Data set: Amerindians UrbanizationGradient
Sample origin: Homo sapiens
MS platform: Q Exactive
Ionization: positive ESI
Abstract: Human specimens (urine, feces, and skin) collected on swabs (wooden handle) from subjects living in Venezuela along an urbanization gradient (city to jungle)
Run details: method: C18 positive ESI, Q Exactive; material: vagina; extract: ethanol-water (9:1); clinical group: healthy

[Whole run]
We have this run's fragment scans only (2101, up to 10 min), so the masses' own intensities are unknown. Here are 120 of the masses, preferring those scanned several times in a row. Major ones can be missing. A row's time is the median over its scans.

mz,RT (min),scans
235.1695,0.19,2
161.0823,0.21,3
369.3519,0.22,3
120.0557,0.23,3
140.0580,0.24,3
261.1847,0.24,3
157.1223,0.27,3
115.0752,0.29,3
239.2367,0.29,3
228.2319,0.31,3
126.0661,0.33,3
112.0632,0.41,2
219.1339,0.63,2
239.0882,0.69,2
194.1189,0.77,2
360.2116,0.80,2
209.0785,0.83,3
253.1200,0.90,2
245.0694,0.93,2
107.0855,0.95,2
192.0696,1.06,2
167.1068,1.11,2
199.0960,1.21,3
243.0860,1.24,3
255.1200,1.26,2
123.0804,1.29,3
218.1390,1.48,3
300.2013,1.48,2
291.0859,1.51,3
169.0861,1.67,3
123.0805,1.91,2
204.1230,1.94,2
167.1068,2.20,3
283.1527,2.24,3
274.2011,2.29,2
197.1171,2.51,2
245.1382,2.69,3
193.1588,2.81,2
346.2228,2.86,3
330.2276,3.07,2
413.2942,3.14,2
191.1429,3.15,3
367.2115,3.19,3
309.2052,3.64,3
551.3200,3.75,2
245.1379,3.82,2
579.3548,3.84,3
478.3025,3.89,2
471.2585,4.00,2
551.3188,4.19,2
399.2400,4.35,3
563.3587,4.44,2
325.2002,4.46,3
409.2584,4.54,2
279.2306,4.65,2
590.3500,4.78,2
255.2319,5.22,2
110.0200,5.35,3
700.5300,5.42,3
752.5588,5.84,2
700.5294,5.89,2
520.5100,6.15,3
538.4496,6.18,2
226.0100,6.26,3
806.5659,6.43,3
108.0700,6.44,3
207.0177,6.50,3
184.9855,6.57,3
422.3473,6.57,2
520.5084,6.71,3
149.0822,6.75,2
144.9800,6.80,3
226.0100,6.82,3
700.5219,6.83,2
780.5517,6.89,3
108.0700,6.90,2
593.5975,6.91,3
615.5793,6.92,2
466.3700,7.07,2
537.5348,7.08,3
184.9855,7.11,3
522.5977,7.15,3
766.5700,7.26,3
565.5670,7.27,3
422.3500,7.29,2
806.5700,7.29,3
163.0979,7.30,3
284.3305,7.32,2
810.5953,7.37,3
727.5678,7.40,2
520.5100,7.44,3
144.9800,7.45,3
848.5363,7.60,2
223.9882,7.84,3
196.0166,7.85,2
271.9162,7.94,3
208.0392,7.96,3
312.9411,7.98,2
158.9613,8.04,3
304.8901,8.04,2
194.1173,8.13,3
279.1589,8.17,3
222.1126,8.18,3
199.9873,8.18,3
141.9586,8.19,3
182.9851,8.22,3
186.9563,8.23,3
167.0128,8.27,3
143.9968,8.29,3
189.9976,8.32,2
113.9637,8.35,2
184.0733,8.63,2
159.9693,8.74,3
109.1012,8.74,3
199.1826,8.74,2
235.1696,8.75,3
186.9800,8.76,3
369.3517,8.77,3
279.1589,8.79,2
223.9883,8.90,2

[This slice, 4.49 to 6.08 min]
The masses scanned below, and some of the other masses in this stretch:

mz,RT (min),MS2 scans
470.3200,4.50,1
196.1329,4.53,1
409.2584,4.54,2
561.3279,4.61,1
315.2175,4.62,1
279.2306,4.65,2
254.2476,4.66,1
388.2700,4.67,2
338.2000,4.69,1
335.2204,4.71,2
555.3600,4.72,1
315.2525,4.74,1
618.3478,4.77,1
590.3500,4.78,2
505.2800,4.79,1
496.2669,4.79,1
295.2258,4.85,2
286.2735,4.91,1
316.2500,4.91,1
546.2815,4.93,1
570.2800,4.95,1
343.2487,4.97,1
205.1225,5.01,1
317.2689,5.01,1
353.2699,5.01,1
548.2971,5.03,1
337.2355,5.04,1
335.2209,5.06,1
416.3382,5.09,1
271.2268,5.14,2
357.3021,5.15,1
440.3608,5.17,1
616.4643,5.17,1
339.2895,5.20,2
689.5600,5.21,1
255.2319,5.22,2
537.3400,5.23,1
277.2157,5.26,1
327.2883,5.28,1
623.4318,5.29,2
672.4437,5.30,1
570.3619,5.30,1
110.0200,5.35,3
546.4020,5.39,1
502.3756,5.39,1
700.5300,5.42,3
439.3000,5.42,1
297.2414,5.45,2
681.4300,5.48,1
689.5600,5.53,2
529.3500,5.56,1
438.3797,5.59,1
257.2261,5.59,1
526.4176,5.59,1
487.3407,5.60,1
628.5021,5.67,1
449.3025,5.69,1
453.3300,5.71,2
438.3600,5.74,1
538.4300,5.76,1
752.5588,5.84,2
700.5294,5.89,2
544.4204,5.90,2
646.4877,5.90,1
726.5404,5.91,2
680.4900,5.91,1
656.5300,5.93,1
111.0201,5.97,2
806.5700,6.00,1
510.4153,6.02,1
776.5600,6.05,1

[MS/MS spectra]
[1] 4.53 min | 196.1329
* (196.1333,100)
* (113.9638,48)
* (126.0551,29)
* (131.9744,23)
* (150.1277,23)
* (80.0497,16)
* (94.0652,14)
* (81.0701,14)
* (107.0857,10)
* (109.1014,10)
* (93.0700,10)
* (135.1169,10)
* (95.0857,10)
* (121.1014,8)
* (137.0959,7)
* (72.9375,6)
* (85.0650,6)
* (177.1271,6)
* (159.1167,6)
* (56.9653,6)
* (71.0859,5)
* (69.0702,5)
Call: The ion is C11H18NO2+.
Annotated peaks:
- 196.1333 precursor
- 150.1277 C10H16N+ (loss of CH2O2)
- 137.0959 C9H13O+ (loss of C2H5NO)
- 135.1169 C10H15+ (loss of CH3NO2)
- 126.0551 C6H8NO2+ (loss of C5H10)
- 109.1014 C8H13+ (loss of C3H5NO2)
- 107.0857 C8H11+ (loss of C3H7NO2)
- 95.0857 C7H11+
- 94.0652 C6H8N+
- 93.0700 C7H9+
- 85.0650 C5H9O+
- 81.0701 C6H9+
- 80.0497 C5H6N+
- 71.0859 C5H11+
- 69.0702 C5H9+

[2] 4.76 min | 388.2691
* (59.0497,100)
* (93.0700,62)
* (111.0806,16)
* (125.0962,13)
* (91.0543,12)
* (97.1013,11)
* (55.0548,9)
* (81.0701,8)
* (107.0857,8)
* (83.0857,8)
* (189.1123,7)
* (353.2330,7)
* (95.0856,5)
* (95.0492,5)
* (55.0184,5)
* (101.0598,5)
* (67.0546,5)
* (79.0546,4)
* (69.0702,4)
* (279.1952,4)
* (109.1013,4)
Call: Ion C20H38NO6+, likely [M+NH4]+ of C20H34O6; structure open.
Annotated peaks:
- 353.2330 C20H33O5+ (loss of H2O + NH3)
- 279.1952 C17H27O3+
- 189.1123 C9H17O4+
- 111.0806 C7H11O+
- 109.1013 C8H13+
- 107.0857 C8H11+
- 101.0598 C5H9O2+
- 97.1013 C7H13+
- 95.0856 C7H11+
- 95.0492 C6H7O+
- 93.0700 C7H9+
- 91.0543 C7H7+
- 83.0857 C6H11+
- 81.0701 C6H9+
- 79.0546 C6H7+
- 69.0702 C5H9+
- 67.0546 C5H7+
- 59.0497 C3H7O+
- 55.0548 C4H7+
- 55.0184 C3H3O+

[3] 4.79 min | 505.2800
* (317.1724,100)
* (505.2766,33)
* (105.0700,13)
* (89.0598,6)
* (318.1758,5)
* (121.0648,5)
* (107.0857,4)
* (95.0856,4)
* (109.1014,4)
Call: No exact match. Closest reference: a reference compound, CC=C(C)C(=O)OC1CC2(C)OC2C(OC(C)=O)C2(C)CCC(O)(C(C)C)C12 ([M+Na]+ 417.2248), shifted by +88.0524 (+C4H8O2). Ion C26H42NaO8+, neutral C26H42O8. Treat the relationship as a lead only.
Annotated peaks:
- 505.2766 precursor
- 317.1724 C17H26NaO4+
- 109.1014 C8H13+
- 107.0857 C8H11+
- 105.0700 C8H9+

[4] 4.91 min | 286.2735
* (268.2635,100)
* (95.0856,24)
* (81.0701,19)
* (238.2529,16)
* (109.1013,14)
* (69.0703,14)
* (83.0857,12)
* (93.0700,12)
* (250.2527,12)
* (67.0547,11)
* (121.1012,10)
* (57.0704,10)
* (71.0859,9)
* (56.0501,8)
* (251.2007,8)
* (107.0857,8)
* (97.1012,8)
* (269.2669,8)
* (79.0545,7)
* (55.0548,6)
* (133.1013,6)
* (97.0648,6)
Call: Ion C17H36NO2+, likely [M+H]+ of C17H35NO2; structure open.
Annotated peaks:
- 268.2635 C17H34NO+ (loss of H2O)
- 250.2527 C17H32N+ (loss of 2 H2O)
- 238.2529 C16H32N+ (loss of CH4O2)
- 109.1013 C8H13+
- 107.0857 C8H11+
- 97.1012 C7H13+
- 97.0648 C6H9O+
- 95.0856 C7H11+
- 93.0700 C7H9+
- 83.0857 C6H11+
- 81.0701 C6H9+
- 79.0545 C6H7+
- 71.0859 C5H11+
- 69.0703 C5H9+
- 67.0547 C5H7+
- 57.0704 C4H9+
- 56.0501 C3H6N+
- 55.0548 C4H7+

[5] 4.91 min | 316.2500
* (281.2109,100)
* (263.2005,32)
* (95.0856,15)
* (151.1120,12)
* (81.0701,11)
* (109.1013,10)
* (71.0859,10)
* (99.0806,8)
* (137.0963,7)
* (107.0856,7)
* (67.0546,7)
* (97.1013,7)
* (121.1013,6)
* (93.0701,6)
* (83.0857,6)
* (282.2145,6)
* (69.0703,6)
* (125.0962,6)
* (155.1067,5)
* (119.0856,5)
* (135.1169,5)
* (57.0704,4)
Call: The ion is C17H34NO4+.
Annotated peaks:
- 281.2109 C17H29O3+ (loss of H2O + NH3)
- 263.2005 C17H27O2+ (loss of 2 H2O + NH3)
- 155.1067 C9H15O2+
- 151.1120 C10H15O+
- 137.0963 C9H13O+
- 135.1169 C10H15+
- 119.0856 C9H11+
- 109.1013 C8H13+
- 107.0856 C8H11+
- 99.0806 C6H11O+
- 97.1013 C7H13+
- 95.0856 C7H11+
- 93.0701 C7H9+
- 83.0857 C6H11+
- 81.0701 C6H9+
- 71.0859 C5H11+
- 69.0703 C5H9+
- 67.0546 C5H7+
- 57.0704 C4H9+

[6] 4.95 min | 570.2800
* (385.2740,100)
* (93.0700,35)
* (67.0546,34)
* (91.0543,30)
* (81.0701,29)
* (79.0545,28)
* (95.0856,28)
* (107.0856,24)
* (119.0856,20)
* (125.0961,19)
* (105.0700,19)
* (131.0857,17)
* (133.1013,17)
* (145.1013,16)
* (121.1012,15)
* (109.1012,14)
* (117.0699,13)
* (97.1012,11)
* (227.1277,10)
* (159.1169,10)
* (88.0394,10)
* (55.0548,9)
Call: The ion is C28H45NO9P+.
Annotated peaks:
- 227.1277 C12H19O4+
- 159.1169 C12H15+
- 145.1013 C11H13+
- 131.0857 C10H11+
- 119.0856 C9H11+
- 117.0699 C9H9+
- 109.1012 C8H13+
- 107.0856 C8H11+
- 105.0700 C8H9+
- 97.1012 C7H13+
- 95.0856 C7H11+
- 93.0700 C7H9+
- 91.0543 C7H7+
- 88.0394 C3H6NO2+
- 81.0701 C6H9+
- 79.0545 C6H7+
- 67.0546 C5H7+
- 55.0548 C4H7+

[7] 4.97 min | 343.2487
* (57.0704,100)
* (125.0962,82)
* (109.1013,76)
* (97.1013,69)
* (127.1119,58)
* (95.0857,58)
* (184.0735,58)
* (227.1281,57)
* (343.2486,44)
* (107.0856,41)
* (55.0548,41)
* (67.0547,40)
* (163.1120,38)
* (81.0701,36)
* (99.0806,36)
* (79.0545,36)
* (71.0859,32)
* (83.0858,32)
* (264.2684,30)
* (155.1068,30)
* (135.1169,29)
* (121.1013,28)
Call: Tentative formulas, best first: C19H35O5+ 0.75; C20H31N4O+ 0.10. The first would be C19H34O5 as [M+H]+. Assuming C19H35O5+: peaks explained: 227.1281 C12H19O4+, 163.1120 C11H15O+, 155.1068 C9H15O2+, 135.1169 C10H15+, 127.1119 C8H15O+, 109.1013 C8H13+, 107.0856 C8H11+, 99.0806 C6H11O+, 97.1013 C7H13+, 95.0857 C7H11+, 83.0858 C6H11+, 81.0701 C6H9+, 79.0545 C6H7+, 71.0859 C5H11+, 67.0547 C5H7+, 57.0704 C4H9+, 55.0548 C4H7+.

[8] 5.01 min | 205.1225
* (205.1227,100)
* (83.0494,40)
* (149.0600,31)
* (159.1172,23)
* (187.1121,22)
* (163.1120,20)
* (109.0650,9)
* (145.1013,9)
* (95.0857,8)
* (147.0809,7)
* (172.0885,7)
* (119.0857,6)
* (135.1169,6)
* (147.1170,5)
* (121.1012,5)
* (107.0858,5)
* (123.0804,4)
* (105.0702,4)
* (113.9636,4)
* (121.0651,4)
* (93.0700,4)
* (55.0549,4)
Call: The ion is C13H17O2+.
Annotated peaks:
- 205.1227 precursor
- 187.1121 C13H15O+ (loss of H2O)
- 172.0885 C12H12O+•
- 163.1120 C11H15O+ (loss of C2H2O)
- 159.1172 C12H15+ (loss of CH2O2)
- 149.0600 C9H9O2+ (loss of C4H8)
- 147.1170 C11H15+ (loss of C2H2O2)
- 147.0809 C10H11O+ (loss of C3H6O)
- 145.1013 C11H13+ (loss of C2H4O2)
- 135.1169 C10H15+ (loss of C3H2O2)
- 121.0651 C8H9O+ (loss of C5H8O)
- 119.0857 C9H11+ (loss of C4H6O2)
- 109.0650 C7H9O+ (loss of C6H8O)
- 107.0858 C8H11+ (loss of C5H6O2)
- 105.0702 C8H9+
- 95.0857 C7H11+
- 93.0700 C7H9+
- 83.0494 C5H7O+
- 55.0549 C4H7+

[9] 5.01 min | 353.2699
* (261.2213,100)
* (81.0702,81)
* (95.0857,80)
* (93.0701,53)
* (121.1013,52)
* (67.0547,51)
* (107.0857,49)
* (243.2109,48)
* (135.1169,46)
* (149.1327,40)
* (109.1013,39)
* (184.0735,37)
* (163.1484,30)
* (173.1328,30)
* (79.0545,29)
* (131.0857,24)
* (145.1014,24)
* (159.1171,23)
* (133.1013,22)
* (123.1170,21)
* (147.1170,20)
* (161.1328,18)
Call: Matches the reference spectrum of MG 18:3: C21H36O4, ion [M+H]+.
Annotated peaks:
- 261.2213 C18H29O+ (loss of C3H8O3)
- 243.2109 C18H27+
- 173.1328 C13H17+
- 163.1484 C12H19+
- 161.1328 C12H17+
- 159.1171 C12H15+
- 149.1327 C11H17+
- 147.1170 C11H15+
- 145.1014 C11H13+
- 135.1169 C10H15+
- 131.0857 C10H11+
- 123.1170 C9H15+
- 109.1013 C8H13+
- 107.0857 C8H11+
- 95.0857 C7H11+
- 93.0701 C7H9+
- 81.0702 C6H9+
- 79.0545 C6H7+
- 67.0547 C5H7+

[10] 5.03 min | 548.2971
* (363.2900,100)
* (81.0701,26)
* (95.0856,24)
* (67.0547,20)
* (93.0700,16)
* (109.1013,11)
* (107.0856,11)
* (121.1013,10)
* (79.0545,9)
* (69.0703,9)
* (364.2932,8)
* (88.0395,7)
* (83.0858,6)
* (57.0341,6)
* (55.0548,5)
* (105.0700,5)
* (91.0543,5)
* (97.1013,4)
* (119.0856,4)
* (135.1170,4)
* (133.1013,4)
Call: The ion is C26H47NO9P+. Class: Glycerophospholipids.
Annotated peaks:
- 363.2900 C23H39O3+
- 135.1170 C10H15+
- 119.0856 C9H11+
- 109.1013 C8H13+
- 107.0856 C8H11+
- 105.0700 C8H9+
- 97.1013 C7H13+
- 95.0856 C7H11+
- 93.0700 C7H9+
- 91.0543 C7H7+
- 88.0395 C3H6NO2+
- 83.0858 C6H11+
- 81.0701 C6H9+
- 79.0545 C6H7+
- 69.0703 C5H9+
- 67.0547 C5H7+
- 57.0341 C3H5O+
- 55.0548 C4H7+

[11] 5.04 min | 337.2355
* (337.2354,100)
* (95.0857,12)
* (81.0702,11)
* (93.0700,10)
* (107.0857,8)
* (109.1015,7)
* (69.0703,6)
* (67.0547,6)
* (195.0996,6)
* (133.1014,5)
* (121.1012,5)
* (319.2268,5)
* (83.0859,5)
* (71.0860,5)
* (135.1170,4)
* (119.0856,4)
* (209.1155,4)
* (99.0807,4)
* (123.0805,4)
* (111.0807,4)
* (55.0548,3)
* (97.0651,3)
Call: The ion is C20H33O4+.
Annotated peaks:
- 337.2354 precursor
- 319.2268 C20H31O3+ (loss of H2O)
- 135.1170 C10H15+
- 119.0856 C9H11+
- 111.0807 C7H11O+
- 109.1015 C8H13+
- 107.0857 C8H11+
- 99.0807 C6H11O+
- 97.0651 C6H9O+
- 95.0857 C7H11+
- 93.0700 C7H9+
- 83.0859 C6H11+
- 81.0702 C6H9+
- 71.0860 C5H11+
- 69.0703 C5H9+
- 67.0547 C5H7+
- 55.0548 C4H7+

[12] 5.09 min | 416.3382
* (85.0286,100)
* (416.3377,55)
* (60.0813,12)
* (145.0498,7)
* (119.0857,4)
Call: CAR 16:0;O, C23H45NO5, [M+H]+; acylcarnitine by its class-specific fragments. The places of the oxygens and of any double bond are not determined.
Annotated peaks:
- 416.3377 precursor
- 145.0498 C6H9O4+
- 119.0857 C9H11+
- 85.0286 C4H5O2+
- 60.0813 C3H10N+

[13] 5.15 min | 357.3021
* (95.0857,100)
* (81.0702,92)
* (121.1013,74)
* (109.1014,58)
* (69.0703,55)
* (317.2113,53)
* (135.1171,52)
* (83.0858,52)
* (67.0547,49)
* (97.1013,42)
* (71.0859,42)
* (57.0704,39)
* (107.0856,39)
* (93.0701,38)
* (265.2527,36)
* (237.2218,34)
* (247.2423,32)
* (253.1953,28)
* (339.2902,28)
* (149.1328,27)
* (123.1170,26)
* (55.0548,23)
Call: The ion is C21H41O4+. Class: Glycerolipids.
Annotated peaks:
- 339.2902 C21H39O3+ (loss of H2O)
- 265.2527 C18H33O+ (loss of C3H8O3)
- 247.2423 C18H31+
- 237.2218 C16H29O+
- 149.1328 C11H17+
- 135.1171 C10H15+
- 123.1170 C9H15+
- 109.1014 C8H13+
- 107.0856 C8H11+
- 97.1013 C7H13+
- 95.0857 C7H11+
- 93.0701 C7H9+
- 83.0858 C6H11+
- 81.0702 C6H9+
- 71.0859 C5H11+
- 69.0703 C5H9+
- 67.0547 C5H7+
- 57.0704 C4H9+
- 55.0548 C4H7+

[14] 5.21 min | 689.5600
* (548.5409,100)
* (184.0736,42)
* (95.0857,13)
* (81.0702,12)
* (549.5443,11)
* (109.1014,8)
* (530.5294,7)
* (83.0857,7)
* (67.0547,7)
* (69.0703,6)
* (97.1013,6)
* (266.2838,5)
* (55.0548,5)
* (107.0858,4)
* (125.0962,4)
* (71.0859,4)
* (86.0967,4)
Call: The ion is C38H78N2O6P+.
Annotated peaks:
- 548.5409 C36H70NO2+
- 530.5294 C36H68NO+
- 266.2838 C18H36N+
- 184.0736 C5H15NO4P+
- 109.1014 C8H13+
- 107.0858 C8H11+
- 97.1013 C7H13+
- 95.0857 C7H11+
- 86.0967 C5H12N+
- 83.0857 C6H11+
- 81.0702 C6H9+
- 71.0859 C5H11+
- 69.0703 C5H9+
- 67.0547 C5H7+
- 55.0548 C4H7+

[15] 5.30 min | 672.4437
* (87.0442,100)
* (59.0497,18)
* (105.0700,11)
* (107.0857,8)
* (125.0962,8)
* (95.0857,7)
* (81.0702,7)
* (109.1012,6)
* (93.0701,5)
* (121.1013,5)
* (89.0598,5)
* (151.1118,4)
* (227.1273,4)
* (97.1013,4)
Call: Low-mass fragments fit 109.1012 C8H13+, 107.0857 C8H11+, 105.0700 C8H9+, 95.0857 C7H11+, 93.0701 C7H9+, 87.0442 C4H7O2+, 81.0702 C6H9+, 59.0497 C3H7O+. Tentative formulas, best first: C32H67NO11P+ 0.13.

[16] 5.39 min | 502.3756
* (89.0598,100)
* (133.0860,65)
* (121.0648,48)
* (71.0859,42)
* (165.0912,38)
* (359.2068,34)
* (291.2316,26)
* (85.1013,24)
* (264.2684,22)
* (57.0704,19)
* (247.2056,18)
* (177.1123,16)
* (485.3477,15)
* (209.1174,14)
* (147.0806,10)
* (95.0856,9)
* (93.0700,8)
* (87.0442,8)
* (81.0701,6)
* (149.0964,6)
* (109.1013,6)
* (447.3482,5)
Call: The ion is C27H52NO7+.
Annotated peaks:
- 485.3477 C27H49O7+ (loss of NH3)
- 359.2068 C18H31O7+
- 264.2684 C18H34N+
- 247.2056 C17H27O+
- 209.1174 C12H17O3+
- 165.0912 C10H13O2+
- 149.0964 C10H13O+
- 147.0806 C10H11O+
- 121.0648 C8H9O+
- 109.1013 C8H13+
- 95.0856 C7H11+
- 93.0700 C7H9+
- 87.0442 C4H7O2+
- 85.1013 C6H13+
- 81.0701 C6H9+
- 71.0859 C5H11+
- 57.0704 C4H9+

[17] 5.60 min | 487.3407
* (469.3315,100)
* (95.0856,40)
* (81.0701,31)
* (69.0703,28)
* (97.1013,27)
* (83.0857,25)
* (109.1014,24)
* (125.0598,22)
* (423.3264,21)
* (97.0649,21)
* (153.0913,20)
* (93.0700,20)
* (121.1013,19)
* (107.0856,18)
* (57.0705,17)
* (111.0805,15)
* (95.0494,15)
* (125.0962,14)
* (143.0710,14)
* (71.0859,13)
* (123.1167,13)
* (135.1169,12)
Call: Ion formula probably C30H47O5+. Another ion of the same compound would help confirm this.
Annotated peaks:
- 469.3315 C30H45O4+ (loss of H2O)
- 423.3264 C29H43O2+ (loss of CH2O2 + H2O)
- 153.0913 C9H13O2+
- 143.0710 C7H11O3+
- 135.1169 C10H15+
- 125.0598 C7H9O2+
- 123.1167 C9H15+
- 111.0805 C7H11O+
- 109.1014 C8H13+
- 107.0856 C8H11+
- 97.1013 C7H13+
- 97.0649 C6H9O+
- 95.0856 C7H11+
- 95.0494 C6H7O+
- 93.0700 C7H9+
- 83.0857 C6H11+
- 81.0701 C6H9+
- 71.0859 C5H11+
- 69.0703 C5H9+
- 57.0705 C4H9+

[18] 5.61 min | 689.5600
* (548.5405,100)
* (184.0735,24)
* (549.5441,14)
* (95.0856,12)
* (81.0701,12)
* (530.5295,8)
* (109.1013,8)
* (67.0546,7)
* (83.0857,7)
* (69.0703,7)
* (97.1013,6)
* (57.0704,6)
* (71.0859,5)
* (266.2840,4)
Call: The ion is C38H78N2O6P+.
Annotated peaks:
- 548.5405 C36H70NO2+
- 530.5295 C36H68NO+
- 266.2840 C18H36N+
- 184.0735 C5H15NO4P+
- 109.1013 C8H13+
- 97.1013 C7H13+
- 95.0856 C7H11+
- 83.0857 C6H11+
- 81.0701 C6H9+
- 71.0859 C5H11+
- 69.0703 C5H9+
- 67.0546 C5H7+
- 57.0704 C4H9+

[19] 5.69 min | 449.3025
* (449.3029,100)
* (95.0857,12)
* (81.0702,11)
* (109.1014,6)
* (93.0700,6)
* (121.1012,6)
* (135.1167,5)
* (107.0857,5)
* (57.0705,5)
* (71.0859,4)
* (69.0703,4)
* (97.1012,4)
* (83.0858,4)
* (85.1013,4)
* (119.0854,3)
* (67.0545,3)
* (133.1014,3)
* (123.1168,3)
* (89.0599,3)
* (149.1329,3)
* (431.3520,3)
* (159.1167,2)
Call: Ion C28H42NaO3+, likely [M+Na]+ of C28H42O3; structure open. Another ion of the same compound would help confirm this.
Annotated peaks:
- 449.3029 precursor
- 159.1167 C12H15+
- 149.1329 C11H17+
- 135.1167 C10H15+
- 123.1168 C9H15+
- 119.0854 C9H11+
- 109.1014 C8H13+
- 107.0857 C8H11+
- 97.1012 C7H13+
- 95.0857 C7H11+
- 93.0700 C7H9+
- 85.1013 C6H13+
- 83.0858 C6H11+
- 81.0702 C6H9+
- 71.0859 C5H11+
- 69.0703 C5H9+
- 67.0545 C5H7+
- 57.0705 C4H9+

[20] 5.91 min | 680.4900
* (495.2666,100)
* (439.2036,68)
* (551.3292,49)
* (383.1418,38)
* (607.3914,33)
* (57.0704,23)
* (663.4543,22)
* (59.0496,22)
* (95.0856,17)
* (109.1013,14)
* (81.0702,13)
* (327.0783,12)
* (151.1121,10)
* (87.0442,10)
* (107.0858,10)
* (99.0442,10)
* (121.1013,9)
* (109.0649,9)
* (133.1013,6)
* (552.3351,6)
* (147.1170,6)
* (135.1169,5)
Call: Low-mass fragments fit 151.1121 C10H15O+, 147.1170 C11H15+, 135.1169 C10H15+, 109.1013 C8H13+, 107.0858 C8H11+, 95.0856 C7H11+, 87.0442 C4H7O2+, 81.0702 C6H9+, 59.0496 C3H7O+, 57.0704 C4H9+.

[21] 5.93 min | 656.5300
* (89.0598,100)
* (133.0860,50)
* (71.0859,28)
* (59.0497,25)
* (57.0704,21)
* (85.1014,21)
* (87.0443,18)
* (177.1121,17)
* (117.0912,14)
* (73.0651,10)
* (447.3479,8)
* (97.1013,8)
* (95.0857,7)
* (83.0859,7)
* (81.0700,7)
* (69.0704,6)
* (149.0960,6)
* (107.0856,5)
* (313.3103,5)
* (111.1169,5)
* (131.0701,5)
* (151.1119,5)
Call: Ion C34H74NO10+, likely [M+NH4]+ of C34H70O10; structure open.
Chance of each structure for C34H70O10 [M+NH4]+:
- CCCCCCCCCCCCCCCCOCCOCCOCCOCCOCCOCCOCCOCCOCCO 0.43
- CCCCCCCCCCCCCCOCC(C)OCC(C)OCCOCCOCCOCCOCCOCCOCCO 0.04
- none of these 0.53
Annotated peaks:
- 313.3103 C20H41O2+
- 151.1119 C10H15O+
- 149.0960 C10H13O+
- 131.0701 C6H11O3+
- 117.0912 C6H13O2+
- 111.1169 C8H15+
- 107.0856 C8H11+
- 97.1013 C7H13+
- 95.0857 C7H11+
- 87.0443 C4H7O2+
- 85.1014 C6H13+
- 83.0859 C6H11+
- 81.0700 C6H9+
- 73.0651 C4H9O+
- 71.0859 C5H11+
- 69.0704 C5H9+
- 59.0497 C3H7O+
- 57.0704 C4H9+

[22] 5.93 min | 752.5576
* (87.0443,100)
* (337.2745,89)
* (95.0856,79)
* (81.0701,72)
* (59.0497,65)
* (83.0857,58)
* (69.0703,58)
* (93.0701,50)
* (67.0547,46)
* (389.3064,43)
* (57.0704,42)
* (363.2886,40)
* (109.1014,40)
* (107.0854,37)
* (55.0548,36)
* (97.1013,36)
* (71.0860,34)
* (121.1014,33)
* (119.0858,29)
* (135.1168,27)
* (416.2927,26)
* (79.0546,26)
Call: The ion is C43H79NO7P+.
Annotated peaks:
- 416.2927 C22H43NO4P+
- 389.3064 C25H41O3+
- 363.2886 C23H39O3+
- 337.2745 C21H37O3+
- 135.1168 C10H15+
- 119.0858 C9H11+
- 109.1014 C8H13+
- 107.0854 C8H11+
- 97.1013 C7H13+
- 95.0856 C7H11+
- 93.0701 C7H9+
- 87.0443 C4H7O2+
- 83.0857 C6H11+
- 81.0701 C6H9+
- 79.0546 C6H7+
- 71.0860 C5H11+
- 69.0703 C5H9+
- 67.0547 C5H7+
- 59.0497 C3H7O+
- 57.0704 C4H9+
- 55.0548 C4H7+

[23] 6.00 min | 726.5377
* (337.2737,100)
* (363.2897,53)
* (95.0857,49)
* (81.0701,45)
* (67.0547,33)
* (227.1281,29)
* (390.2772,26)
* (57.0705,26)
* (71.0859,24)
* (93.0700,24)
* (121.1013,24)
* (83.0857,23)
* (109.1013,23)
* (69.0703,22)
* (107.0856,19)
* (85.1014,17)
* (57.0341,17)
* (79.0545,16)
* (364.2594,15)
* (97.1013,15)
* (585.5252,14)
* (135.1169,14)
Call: [M+H]+ of PE O-36:4, C41H76NO7P.
Annotated peaks:
- 585.5252 C39H69O3+
- 390.2772 C20H41NO4P+
- 364.2594 C18H39NO4P+
- 363.2897 C23H39O3+
- 337.2737 C21H37O3+
- 227.1281 C12H19O4+
- 135.1169 C10H15+
- 109.1013 C8H13+
- 107.0856 C8H11+
- 97.1013 C7H13+
- 95.0857 C7H11+
- 93.0700 C7H9+
- 85.1014 C6H13+
- 83.0857 C6H11+
- 81.0701 C6H9+
- 79.0545 C6H7+
- 71.0859 C5H11+
- 69.0703 C5H9+
- 67.0547 C5H7+
- 57.0705 C4H9+
- 57.0341 C3H5O+

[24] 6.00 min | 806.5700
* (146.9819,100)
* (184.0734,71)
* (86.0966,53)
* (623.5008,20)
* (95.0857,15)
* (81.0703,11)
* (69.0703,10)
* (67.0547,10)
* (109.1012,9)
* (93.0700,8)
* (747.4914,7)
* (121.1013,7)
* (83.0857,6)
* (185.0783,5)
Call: Ion C44H82NNaO8P+, likely [M+Na]+ of C44H82NO8P; structure open.
Annotated peaks:
- 747.4914 C41H73NaO8P+ (loss of C3H9N)
- 146.9819 C2H5NaO4P+
- 109.1012 C8H13+
- 95.0857 C7H11+
- 93.0700 C7H9+
- 86.0966 C5H12N+
- 83.0857 C6H11+
- 81.0703 C6H9+
- 69.0703 C5H9+
- 67.0547 C5H7+

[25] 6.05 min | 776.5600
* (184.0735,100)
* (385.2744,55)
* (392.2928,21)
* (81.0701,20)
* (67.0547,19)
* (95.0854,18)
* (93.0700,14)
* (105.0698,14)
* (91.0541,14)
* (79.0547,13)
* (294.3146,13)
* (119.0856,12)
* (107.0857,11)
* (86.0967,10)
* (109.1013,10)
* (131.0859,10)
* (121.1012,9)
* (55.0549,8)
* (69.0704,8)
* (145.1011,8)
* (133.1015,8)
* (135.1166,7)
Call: Ion formula probably C45H79NO7P+. Class: Glycerophospholipids.
Annotated peaks:
- 392.2928 C20H43NO4P+
- 385.2744 C25H37O3+
- 294.3146 C20H40N+
- 184.0735 C5H15NO4P+
- 145.1011 C11H13+
- 135.1166 C10H15+
- 131.0859 C10H11+
- 119.0856 C9H11+
- 109.1013 C8H13+
- 107.0857 C8H11+
- 105.0698 C8H9+
- 95.0854 C7H11+
- 93.0700 C7H9+
- 91.0541 C7H7+
- 86.0967 C5H12N+
- 81.0701 C6H9+
- 79.0547 C6H7+
- 69.0704 C5H9+
- 67.0547 C5H7+
- 55.0549 C4H7+

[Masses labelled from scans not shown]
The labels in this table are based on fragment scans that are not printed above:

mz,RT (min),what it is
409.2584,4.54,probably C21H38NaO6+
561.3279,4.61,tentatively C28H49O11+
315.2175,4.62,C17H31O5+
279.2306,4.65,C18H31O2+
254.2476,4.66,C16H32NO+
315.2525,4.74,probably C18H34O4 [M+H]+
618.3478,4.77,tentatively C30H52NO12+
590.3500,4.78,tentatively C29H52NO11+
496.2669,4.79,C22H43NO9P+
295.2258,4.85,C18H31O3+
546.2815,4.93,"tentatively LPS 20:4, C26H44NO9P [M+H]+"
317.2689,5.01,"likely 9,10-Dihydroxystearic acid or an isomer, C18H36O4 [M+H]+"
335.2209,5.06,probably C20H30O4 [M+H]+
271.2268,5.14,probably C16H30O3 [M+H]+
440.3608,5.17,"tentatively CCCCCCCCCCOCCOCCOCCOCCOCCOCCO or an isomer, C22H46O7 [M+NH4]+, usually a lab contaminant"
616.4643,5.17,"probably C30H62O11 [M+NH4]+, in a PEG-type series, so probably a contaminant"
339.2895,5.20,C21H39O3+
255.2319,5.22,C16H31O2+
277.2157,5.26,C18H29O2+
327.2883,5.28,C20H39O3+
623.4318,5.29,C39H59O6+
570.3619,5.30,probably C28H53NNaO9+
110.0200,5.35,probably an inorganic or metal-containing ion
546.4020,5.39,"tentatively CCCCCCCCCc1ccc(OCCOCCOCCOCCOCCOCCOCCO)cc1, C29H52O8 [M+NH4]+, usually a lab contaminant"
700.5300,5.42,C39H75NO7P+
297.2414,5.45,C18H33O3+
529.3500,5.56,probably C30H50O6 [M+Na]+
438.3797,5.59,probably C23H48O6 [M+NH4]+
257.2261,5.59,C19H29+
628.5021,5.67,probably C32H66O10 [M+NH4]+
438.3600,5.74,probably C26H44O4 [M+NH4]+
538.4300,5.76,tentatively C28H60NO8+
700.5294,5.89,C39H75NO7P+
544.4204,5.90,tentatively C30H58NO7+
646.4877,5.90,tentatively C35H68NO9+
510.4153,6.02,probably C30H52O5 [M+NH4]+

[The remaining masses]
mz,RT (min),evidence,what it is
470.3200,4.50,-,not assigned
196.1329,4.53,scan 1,C11H18NO2+
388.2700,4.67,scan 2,probably C20H34O6 [M+NH4]+
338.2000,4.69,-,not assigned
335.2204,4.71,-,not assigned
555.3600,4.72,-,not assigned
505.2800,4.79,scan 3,probably C26H42O8 [M+Na]+
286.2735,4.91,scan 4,probably C17H35NO2 [M+H]+
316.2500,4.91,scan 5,C17H34NO4+
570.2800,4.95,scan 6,C28H45NO9P+
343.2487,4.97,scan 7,not assigned
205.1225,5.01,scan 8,C13H17O2+
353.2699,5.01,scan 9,"putatively MG 18:3, C21H36O4 [M+H]+"
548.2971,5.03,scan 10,C26H47NO9P+
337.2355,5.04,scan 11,C20H33O4+
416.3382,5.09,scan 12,"CAR 16:0;O, C23H45NO5 [M+H]+"
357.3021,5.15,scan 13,C21H41O4+
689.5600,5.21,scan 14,C38H78N2O6P+
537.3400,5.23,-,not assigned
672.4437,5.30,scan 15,not assigned
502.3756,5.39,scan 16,C27H52NO7+
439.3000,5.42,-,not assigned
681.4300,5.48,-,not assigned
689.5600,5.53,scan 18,C38H78N2O6P+
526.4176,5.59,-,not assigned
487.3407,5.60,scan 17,tentatively C30H47O5+
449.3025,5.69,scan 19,probably C28H42O3 [M+Na]+
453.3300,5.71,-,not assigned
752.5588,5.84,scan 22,C43H79NO7P+
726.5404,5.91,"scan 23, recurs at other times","PE O-36:4, C41H76NO7P [M+H]+ (perhaps background, or a peak's tail)"
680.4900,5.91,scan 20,not assigned
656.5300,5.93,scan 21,probably C34H70O10 [M+NH4]+
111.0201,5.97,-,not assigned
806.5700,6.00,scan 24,probably C44H82NO8P [M+Na]+
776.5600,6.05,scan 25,tentatively C45H79NO7P+